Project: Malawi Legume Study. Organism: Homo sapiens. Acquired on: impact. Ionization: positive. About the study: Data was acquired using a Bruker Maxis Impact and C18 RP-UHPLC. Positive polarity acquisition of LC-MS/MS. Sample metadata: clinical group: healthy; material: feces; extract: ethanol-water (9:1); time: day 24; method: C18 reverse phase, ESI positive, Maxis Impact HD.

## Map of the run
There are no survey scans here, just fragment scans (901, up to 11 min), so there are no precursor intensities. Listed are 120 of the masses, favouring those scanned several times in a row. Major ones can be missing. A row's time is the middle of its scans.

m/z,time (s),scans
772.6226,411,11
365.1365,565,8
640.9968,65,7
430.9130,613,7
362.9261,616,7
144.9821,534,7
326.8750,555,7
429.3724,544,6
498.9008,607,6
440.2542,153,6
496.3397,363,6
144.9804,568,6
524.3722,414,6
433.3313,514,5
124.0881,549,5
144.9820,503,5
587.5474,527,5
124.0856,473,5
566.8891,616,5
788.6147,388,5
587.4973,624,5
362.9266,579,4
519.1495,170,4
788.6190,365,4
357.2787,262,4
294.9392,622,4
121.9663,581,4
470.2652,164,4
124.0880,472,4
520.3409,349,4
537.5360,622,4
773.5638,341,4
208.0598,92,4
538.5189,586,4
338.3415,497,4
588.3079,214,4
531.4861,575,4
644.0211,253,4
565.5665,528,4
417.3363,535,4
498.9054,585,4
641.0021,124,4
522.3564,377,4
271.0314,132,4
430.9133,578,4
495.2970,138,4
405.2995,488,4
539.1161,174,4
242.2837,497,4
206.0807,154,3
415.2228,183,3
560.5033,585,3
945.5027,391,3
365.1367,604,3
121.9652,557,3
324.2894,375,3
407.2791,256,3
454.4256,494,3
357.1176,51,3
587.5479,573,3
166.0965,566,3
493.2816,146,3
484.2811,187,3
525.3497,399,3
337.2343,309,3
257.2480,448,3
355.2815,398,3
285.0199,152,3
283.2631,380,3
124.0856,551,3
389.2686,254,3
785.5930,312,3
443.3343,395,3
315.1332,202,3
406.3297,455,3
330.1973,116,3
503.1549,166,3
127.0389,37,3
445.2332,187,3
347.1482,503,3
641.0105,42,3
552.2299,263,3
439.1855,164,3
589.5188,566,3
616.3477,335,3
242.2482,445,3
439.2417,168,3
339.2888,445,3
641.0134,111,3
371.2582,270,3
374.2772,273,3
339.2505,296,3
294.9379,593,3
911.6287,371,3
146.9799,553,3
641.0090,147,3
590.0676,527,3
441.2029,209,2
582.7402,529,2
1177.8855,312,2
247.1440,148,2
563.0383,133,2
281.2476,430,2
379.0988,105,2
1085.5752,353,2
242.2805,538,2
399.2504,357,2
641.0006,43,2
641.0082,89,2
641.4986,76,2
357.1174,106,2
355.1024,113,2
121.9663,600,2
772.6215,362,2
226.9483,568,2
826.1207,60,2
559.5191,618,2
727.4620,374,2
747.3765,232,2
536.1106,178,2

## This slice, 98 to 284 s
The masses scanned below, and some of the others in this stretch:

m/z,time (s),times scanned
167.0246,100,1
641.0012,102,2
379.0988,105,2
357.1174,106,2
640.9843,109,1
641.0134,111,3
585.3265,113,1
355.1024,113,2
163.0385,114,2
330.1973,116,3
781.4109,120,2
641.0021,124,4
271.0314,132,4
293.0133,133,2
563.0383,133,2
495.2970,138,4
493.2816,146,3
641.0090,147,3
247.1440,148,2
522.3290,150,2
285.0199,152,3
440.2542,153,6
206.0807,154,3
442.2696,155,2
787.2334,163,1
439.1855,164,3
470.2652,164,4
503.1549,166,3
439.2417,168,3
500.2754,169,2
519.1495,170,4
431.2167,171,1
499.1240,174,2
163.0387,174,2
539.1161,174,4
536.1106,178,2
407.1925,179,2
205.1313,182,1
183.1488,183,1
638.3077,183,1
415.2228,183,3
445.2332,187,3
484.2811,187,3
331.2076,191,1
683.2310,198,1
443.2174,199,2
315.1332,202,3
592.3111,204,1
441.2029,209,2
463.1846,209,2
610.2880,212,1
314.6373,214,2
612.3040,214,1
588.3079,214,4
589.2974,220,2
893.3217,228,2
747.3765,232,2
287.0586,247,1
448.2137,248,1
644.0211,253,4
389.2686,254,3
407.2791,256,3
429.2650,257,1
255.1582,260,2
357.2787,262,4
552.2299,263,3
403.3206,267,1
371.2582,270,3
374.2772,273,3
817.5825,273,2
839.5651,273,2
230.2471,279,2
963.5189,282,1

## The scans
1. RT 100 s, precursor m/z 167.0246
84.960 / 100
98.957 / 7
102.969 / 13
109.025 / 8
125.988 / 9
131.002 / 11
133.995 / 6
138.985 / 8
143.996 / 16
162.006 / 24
Likely inorganic or metal-containing ion. Confidence 0.80.

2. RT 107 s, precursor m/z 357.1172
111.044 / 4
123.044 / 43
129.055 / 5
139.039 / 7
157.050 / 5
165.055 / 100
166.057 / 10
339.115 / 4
Assigned product ions: 165.055 C9H9O3+, 157.050 C7H9O4+, 139.039 C7H7O3+, 129.055 C6H9O3+, 123.044 C7H7O2+. Likely formula C16H20O9 ([M+H]+, ion C16H21O9+). Confidence 0.97. Likely class: Organooxygen compounds.
Chance of each structure for C16H20O9 [M+H]+:
O=C(CCc1ccc(O)c(O)c1)OC1CC(O)(C(=O)O)CC(O)C1O, p=0.14
not listed, p=0.86

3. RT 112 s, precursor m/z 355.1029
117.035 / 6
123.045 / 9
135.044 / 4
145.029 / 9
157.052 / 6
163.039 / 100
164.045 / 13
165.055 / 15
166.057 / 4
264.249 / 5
Fragment formulas: 163.039 C9H7O3+, 145.029 C9H5O2+, 135.044 C8H7O2+, 117.035 C8H5O+. Tentative: Chlorogenic Acid (C16H18O9, [M+H]+), O=C(C=Cc1ccc(O)c(O)c1)OC1CC(O)(C(=O)O)CC(O)C1O, or a close isomer. The isomer Cryptochlorogenic acid (O=C(C=Cc1ccc(O)c(O)c1)OC1C(O)CC(O)(C(=O)O)CC1O) fits about as well. Compound class: Organic oxygen compounds / Organooxygen compounds.

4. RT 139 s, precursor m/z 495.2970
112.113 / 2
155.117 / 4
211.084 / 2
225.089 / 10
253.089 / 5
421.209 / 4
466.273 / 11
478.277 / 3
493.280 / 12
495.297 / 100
Likely formula C28H38N4O4 ([M+H]+, ion C28H39N4O4+). Confidence 0.90.
Chance of each structure for C28H38N4O4 [M+H]+:
O=C1CC(c2ccc(O)cc2)NCCCNCCCCN(C(=O)C=Cc2ccc(O)cc2)CCCN1, p=0.09
O=C1CC2NCCCNCCCCN(CCCN1)C(=O)CCc1ccc(O)c(c1)Oc1ccc2cc1 (in silico), p=0.09
not listed, p=0.82

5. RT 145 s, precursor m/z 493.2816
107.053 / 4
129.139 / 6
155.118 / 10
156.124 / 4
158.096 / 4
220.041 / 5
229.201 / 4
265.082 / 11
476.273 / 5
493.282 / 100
The ion is C28H37N4O4+. A better scan would help confirm this. Confidence 0.94.

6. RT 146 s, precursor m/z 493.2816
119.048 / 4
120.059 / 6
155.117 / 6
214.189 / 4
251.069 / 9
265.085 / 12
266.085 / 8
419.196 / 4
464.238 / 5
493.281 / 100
[M+H]+ of C28H36N4O4; a weak lead is O=C1C2c3cc(ccc3OC2c2ccc(O)cc2)C2CC(O)=NCCCN1CCCCNCCCN2 or something close to it. A better scan would help confirm this. Confidence 0.51.
Chance of each structure for C28H36N4O4 [M+H]+:
O=C1C2c3cc(ccc3OC2c2ccc(O)cc2)C2CC(O)=NCCCN1CCCCNCCCN2, p=0.34
O=C1CC2NCCCNCCCCN(CCCN1)C(=O)C1c3c(cccc32)OC1c1ccc(O)cc1, p=0.10
O=C1CC2NCCCNCCCCN(CCCN1)C(=O)C=Cc1ccc(O)c(c1)Oc1ccc2cc1, p=0.05
not listed, p=0.51

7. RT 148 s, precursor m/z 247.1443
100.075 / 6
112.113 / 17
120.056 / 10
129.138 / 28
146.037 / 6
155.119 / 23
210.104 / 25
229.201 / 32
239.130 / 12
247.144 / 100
Tentative composition C14H19N2O2+. A better scan would help confirm this.

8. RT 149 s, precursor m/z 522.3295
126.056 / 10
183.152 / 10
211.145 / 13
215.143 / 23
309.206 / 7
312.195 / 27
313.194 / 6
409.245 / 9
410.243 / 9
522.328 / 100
Likely formula C26H43N5O6 ([M+H]+, ion C26H44N5O6+). Confidence 0.92. Likely class: Polypeptides. A better scan would help confirm this.
Chance of each structure for C26H43N5O6 [M+H]+:
CCC(C)C(N)C(=O)N1CCCC1C(=O)N1CCCC1C(=O)N1CCCC1C(=O)NC(C(=O)O)C(C)C (in silico), p=0.08
CC(C)CC(N)C(=O)N1CCCC1C(=O)N1CCCC1C(=O)N1CCCC1C(=O)NC(C(=O)O)C(C)C (in silico), p=0.07
not listed, p=0.85

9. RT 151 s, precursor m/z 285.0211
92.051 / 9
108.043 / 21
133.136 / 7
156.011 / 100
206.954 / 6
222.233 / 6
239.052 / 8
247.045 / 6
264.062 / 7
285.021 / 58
Assigned product ions: 156.011 C6H6NO2S+, 92.051 C6H6N+. Tentatively Sulfachloropyridazine, Nc1ccc(S(=O)(=O)Nc2ccc(Cl)nn2)cc1 (C10H9ClN4O2S, [M+H]+). Confidence 0.56. Likely class: Benzene and substituted derivatives.
Chance of each structure for C10H9ClN4O2S [M+H]+:
Sulfachloropyridazine, Nc1ccc(S(=O)(=O)Nc2ccc(Cl)nn2)cc1, p=0.56
Sulfaclozine, Nc1ccc(S(=O)(=O)Nc2cncc(Cl)n2)cc1, p=0.37
sulfachlorpyrazine, Nc1ccc(S(=O)(=O)Nc2cnc(Cl)cn2)cc1, p=0.03
not listed, p=0.04

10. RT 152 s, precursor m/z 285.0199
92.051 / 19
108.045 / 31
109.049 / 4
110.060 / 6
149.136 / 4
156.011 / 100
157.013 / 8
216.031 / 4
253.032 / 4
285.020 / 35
Fragment formulas: 156.011 C6H6NO2S+, 108.045 C6H6NO+. [M+H]+ of C10H9ClN4O2S, probably Sulfachloropyridazine, Nc1ccc(S(=O)(=O)Nc2ccc(Cl)nn2)cc1. Confidence 0.87. Likely class: Benzene and substituted derivatives.
Chance of each structure for C10H9ClN4O2S [M+H]+:
Sulfachloropyridazine, Nc1ccc(S(=O)(=O)Nc2ccc(Cl)nn2)cc1, p=0.87
Sulfaclozine, Nc1ccc(S(=O)(=O)Nc2cncc(Cl)n2)cc1, p=0.04
not listed, p=0.09

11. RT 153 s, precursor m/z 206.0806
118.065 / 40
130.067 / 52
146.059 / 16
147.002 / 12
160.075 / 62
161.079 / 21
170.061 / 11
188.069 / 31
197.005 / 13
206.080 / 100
Precursor loses H2O to 188.069, CH2O2 to 160.075, C2H4O2 to 146.059. The ion is C11H12NO3+. A better scan would help confirm this.

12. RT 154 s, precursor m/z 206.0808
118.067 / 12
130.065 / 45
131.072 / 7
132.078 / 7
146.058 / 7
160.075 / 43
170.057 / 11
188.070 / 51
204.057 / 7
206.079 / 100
Precursor loses H2O to 188.070, CH2O2 to 160.075. Formula candidates: C11H12NO3+, score 0.97. Top candidate: [M+H]+ of C11H11NO3.

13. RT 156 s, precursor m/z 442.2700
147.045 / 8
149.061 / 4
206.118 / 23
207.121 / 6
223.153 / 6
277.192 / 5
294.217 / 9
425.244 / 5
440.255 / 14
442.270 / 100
Precursor loses NH3 to 425.244. Tentative composition C25H36N3O4+. Confidence 0.55.

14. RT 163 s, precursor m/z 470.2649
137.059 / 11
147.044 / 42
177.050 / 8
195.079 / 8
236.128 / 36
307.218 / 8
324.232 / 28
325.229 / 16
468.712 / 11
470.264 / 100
Likely formula C26H35N3O5 ([M+H]+, ion C26H36N3O5+). A better scan would help confirm this. Confidence 0.71.

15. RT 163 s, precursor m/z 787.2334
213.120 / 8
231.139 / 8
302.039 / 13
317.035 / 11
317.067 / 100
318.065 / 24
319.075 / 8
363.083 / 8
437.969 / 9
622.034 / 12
Tentative composition C34H43O21+. Confidence 0.58.

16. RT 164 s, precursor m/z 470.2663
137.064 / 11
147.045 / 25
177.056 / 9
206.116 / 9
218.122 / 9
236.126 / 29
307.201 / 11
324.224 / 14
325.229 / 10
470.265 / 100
Likely formula C26H35N3O5 ([M+H]+, ion C26H36N3O5+). A better scan would help confirm this. Confidence 0.72.

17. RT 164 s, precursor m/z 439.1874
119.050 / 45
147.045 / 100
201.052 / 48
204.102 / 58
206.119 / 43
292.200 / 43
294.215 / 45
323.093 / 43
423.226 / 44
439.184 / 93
Tentative composition C24H27N2O6+. A better scan would help confirm this. Confidence 0.74.

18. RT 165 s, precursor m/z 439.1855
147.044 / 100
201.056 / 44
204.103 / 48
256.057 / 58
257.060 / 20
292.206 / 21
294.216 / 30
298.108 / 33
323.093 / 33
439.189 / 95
Tentative composition C24H27N2O6+. A better scan would help confirm this. Confidence 0.74.

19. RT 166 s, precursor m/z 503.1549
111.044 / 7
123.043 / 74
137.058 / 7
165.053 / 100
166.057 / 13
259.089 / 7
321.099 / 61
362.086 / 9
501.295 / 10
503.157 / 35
Tentative composition C25H27O11+. A better scan would help confirm this. Confidence 0.77.

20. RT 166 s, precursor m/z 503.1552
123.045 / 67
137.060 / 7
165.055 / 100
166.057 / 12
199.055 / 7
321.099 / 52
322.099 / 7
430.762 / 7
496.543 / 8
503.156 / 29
Peaks explained: 321.099 C16H17O7+, 165.055 C9H9O3+, 137.060 C8H9O2+, 123.045 C7H7O2+. Tentative composition C25H27O11+. Confidence 0.89.

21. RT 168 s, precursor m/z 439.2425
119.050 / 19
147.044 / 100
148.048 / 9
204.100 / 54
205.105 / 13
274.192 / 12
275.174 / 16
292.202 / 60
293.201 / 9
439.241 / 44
[M+H]+ of C25H31N3O4; a weak lead is Dicoumaroyl Spermidine, O=C(C=Cc1ccc(O)cc1)NCCCCNCCCNC(=O)C=Cc1ccc(O)cc1 or something close to it. What was isolated is the M+1 isotope of that ion. Confidence 0.57.

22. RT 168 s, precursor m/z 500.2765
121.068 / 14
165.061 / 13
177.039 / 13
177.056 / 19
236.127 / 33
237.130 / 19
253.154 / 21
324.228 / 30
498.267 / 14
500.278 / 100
Assigned product ions: 324.228 C17H30N3O3+, 253.154 C13H21N2O3+, 236.127 C13H18NO3+, 177.039 C6H9O6+. Tentative composition C27H38N3O6+.

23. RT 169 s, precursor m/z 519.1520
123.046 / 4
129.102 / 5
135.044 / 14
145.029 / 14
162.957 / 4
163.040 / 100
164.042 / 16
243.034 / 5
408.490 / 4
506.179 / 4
Fragments: 163.040 C9H7O3+, 145.029 C9H5O2+. Tentative composition C25H27O12+. Confidence 0.53.

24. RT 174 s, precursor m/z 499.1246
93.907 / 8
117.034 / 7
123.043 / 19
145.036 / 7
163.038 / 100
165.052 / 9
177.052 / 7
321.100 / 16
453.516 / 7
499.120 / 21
Assigned product ions: 163.038 C9H7O3+, 123.043 C7H7O2+. Tentative composition C25H23O11+. Confidence 0.88.

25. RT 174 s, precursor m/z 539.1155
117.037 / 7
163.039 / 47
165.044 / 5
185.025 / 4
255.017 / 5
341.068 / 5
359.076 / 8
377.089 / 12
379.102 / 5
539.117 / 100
[M+Na]+ of C25H24O12; a weak lead is Cynarin, O=C(C=Cc1ccc(O)c(O)c1)OC1CC(OC(=O)C=Cc2ccc(O)c(O)c2)(C(=O)O)CC(O)C1O or something close to it. Confidence 0.56.
Chance of each structure for C25H24O12 [M+Na]+:
Cynarin, O=C(C=Cc1ccc(O)c(O)c1)OC1CC(OC(=O)C=Cc2ccc(O)c(O)c2)(C(=O)O)CC(O)C1O, p=0.14
O=C(C=Cc1ccc(O)c(O)c1)OC1CC(O)(C(=O)O)CC(O)C1OC(=O)C=Cc1cc(O)cc(O)c1, p=0.08
Isochlorogenic acid A, O=C(C=Cc1ccc(O)c(O)c1)OC1CC(O)(C(=O)O)CC(OC(=O)C=Cc2ccc(O)c(O)c2)C1O, p=0.07
3,4-di-O-caffeoylquinic acid, O=C(C=Cc1ccc(O)c(O)c1)OC1CC(O)(C(=O)O)CC(O)C1OC(=O)C=Cc1ccc(O)c(O)c1, p=0.06
not listed, p=0.65

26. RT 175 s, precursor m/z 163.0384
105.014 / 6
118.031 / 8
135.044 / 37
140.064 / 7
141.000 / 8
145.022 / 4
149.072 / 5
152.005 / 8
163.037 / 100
Precursor loses CO to 135.044. Formula candidates: C9H7O3+, score 0.24.

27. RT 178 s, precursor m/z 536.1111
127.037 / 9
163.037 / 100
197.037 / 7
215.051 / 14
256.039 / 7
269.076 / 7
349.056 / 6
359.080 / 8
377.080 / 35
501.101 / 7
Unassigned.

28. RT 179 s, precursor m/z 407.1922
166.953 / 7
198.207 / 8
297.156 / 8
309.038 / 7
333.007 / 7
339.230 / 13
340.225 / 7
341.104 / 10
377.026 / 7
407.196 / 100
Tentative composition C22H28N2NaO4+. Another ion of the same compound would help confirm this.

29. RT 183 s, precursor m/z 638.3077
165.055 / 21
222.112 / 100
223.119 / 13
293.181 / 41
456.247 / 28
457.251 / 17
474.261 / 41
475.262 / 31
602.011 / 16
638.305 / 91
Likely formula C34H43N3O9 ([M+H]+, ion C34H44N3O9+). Confidence 0.74.

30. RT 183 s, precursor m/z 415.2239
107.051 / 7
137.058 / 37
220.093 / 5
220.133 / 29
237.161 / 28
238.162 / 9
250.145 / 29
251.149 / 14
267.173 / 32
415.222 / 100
Likely formula C23H30N2O5 ([M+H]+, ion C23H31N2O5+). Confidence 0.94. Likely class: Phenols.
Chance of each structure for C23H30N2O5 [M+H]+:
COc1cc(CCC(=O)NCCCCNC(=O)CCc2ccc(O)cc2)ccc1O (in silico), p=0.19
not listed, p=0.81

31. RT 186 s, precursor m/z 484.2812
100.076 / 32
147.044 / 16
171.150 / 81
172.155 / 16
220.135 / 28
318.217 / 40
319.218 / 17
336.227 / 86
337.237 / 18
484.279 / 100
Likely formula C27H37N3O5 ([M+H]+, ion C27H38N3O5+). Confidence 0.75.
Chance of each structure for C27H37N3O5 [M+H]+:
CC(=O)NCCCCN(CCCNC(=O)CCc1ccc(O)cc1)C(=O)CCc1ccc(O)cc1, p=0.42
CC(=O)NCCCN(CCCCNC(=O)CCc1ccc(O)cc1)C(=O)CCc1ccc(O)cc1 (in silico), p=0.07
not listed, p=0.51

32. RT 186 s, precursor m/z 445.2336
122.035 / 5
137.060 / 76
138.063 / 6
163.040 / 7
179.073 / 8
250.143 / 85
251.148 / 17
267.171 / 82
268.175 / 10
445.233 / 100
Tentatively JBIR-94, COc1cc(CCC(=O)NCCCCNC(=O)CCc2ccc(O)c(OC)c2)ccc1O (C24H32N2O6, [M+H]+). Confidence 0.65. Likely class: Phenols.
Chance of each structure for C24H32N2O6 [M+H]+:
JBIR-94, COc1cc(CCC(=O)NCCCCNC(=O)CCc2ccc(O)c(OC)c2)ccc1O, p=0.65
not listed, p=0.35

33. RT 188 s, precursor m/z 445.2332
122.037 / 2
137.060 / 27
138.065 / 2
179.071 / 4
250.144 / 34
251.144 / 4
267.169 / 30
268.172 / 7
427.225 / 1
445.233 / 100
Assigned ions: 267.169 C14H23N2O3+, 251.144 C18H19O+, 250.144 C14H20NO3+, 179.071 C10H11O3+, 137.060 C8H9O2+. Tentatively JBIR-94, COc1cc(CCC(=O)NCCCCNC(=O)CCc2ccc(O)c(OC)c2)ccc1O (C24H32N2O6, [M+H]+). Confidence 0.66. Likely class: Phenols.
Chance of each structure for C24H32N2O6 [M+H]+:
JBIR-94, COc1cc(CCC(=O)NCCCCNC(=O)CCc2ccc(O)c(OC)c2)ccc1O, p=0.66
not listed, p=0.34

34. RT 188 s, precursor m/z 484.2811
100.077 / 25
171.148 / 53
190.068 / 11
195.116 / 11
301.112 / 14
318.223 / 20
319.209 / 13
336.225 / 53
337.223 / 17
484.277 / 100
Likely formula C27H37N3O5 ([M+H]+, ion C27H38N3O5+). Confidence 0.74.
Chance of each structure for C27H37N3O5 [M+H]+:
CC(=O)NCCCCN(CCCNC(=O)CCc1ccc(O)cc1)C(=O)CCc1ccc(O)cc1, p=0.39
O=C(CO)NCCCCN(CCCNC(=O)CCc1ccccc1)C(=O)CCc1ccc(O)cc1 (in silico), p=0.03
not listed, p=0.58

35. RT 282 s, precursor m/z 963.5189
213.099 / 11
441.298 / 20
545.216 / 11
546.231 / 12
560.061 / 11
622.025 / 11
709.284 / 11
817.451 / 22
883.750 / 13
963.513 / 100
The ion is C45H80NaO20+. Another ion of the same compound would help confirm this.

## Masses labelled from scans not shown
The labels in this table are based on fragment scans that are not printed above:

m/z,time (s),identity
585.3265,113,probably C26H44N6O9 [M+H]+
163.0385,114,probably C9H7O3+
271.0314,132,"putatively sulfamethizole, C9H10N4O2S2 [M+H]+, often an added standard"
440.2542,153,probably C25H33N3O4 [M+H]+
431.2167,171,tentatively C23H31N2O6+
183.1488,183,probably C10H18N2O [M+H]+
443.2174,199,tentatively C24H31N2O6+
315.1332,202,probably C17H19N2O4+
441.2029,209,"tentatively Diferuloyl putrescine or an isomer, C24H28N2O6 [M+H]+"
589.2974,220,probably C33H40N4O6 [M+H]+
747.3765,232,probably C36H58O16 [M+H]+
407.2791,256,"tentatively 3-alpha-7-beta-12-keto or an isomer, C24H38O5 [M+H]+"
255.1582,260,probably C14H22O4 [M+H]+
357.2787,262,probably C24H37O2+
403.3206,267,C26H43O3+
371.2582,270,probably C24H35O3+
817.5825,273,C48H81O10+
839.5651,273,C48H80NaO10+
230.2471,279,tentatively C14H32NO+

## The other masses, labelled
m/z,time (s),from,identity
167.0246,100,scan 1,probably an inorganic or metal-containing ion
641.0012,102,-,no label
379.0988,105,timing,probably [M+Na]+ of the molecule that gives 357.1174 (C16H20O9)
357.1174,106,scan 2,probably C16H20O9 [M+H]+
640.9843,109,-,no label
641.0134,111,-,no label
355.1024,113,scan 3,"tentatively Chlorogenic Acid or an isomer, C16H18O9 [M+H]+"
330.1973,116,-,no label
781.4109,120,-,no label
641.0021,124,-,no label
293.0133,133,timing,"probably [M+Na]+ of the molecule that gives 271.0314 (putatively sulfamethizole), often an added standard"
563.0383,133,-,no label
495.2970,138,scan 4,probably C28H38N4O4 [M+H]+
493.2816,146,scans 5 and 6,"tentatively O=C1C2c3cc(ccc3OC2c2ccc(O)cc2)C2CC(O)=NCCCN1CCCCNCCCN2 or an isomer, C28H36N4O4 [M+H]+"
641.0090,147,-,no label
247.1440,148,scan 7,tentatively C14H19N2O2+
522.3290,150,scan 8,probably C26H43N5O6 [M+H]+
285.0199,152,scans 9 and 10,"likely Sulfachloropyridazine, C10H9ClN4O2S [M+H]+, often an added standard"
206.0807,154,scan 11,probably C11H12NO3+
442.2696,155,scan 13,tentatively C25H36N3O4+
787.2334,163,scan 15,tentatively C34H43O21+
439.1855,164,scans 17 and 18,tentatively C24H27N2O6+
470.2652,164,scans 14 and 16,probably C26H35N3O5 [M+H]+
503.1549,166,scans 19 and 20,tentatively C25H27O11+
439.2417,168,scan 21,perhaps an isotope peak of C25H32N3O4+
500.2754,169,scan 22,tentatively C27H38N3O6+
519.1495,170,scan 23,tentatively C25H27O12+
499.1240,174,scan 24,tentatively C25H23O11+
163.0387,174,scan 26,no label
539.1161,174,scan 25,"tentatively Cynarin or an isomer, C25H24O12 [M+Na]+"
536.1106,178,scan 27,no label
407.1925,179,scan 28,tentatively C22H28N2NaO4+
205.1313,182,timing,probably [M+Na]+ of the molecule that gives 183.1488 (C10H18N2O)
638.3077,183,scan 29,probably C34H43N3O9 [M+H]+
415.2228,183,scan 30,probably C23H30N2O5 [M+H]+
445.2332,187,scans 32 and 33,"tentatively JBIR-94, C24H32N2O6 [M+H]+"
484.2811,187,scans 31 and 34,probably C27H37N3O5 [M+H]+
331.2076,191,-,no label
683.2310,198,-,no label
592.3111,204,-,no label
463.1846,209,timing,probably [M+Na]+ of the molecule that gives 441.2029 (tentatively Diferuloyl putrescine or an isomer)
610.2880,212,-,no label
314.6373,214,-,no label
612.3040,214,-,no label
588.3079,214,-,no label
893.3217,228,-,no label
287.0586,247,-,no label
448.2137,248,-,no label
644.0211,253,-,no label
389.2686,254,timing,probably [M+H-H2O]+ of the molecule that gives 407.2791 (tentatively 3-alpha-7-beta-12-keto or an isomer)
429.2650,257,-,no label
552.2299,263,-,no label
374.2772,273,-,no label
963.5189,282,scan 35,probably C45H80NaO20+

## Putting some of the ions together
- At 106 s, 2 masses probably come from one molecule, C16H20O9: 357.1174 [M+H]+ and 379.0988 [M+Na]+.
- At 132 s, 2 masses probably come from one molecule, putatively sulfamethizole (C9H10N4O2S2), often an added standard: 271.0314 [M+H]+ and 293.0133 [M+Na]+.
- At 183 s, 2 masses probably come from one molecule, C10H18N2O: 183.1488 [M+H]+ and 205.1313 [M+Na]+.
- At 209 s, 2 masses probably come from one molecule, tentatively Diferuloyl putrescine or an isomer (C24H28N2O6): 441.2029 [M+H]+ and 463.1846 [M+Na]+.
- At 256 s, 2 masses probably come from one molecule, tentatively 3-alpha-7-beta-12-keto or an isomer (C24H38O5): 407.2791 [M+H]+ and 389.2686 [M+H-H2O]+.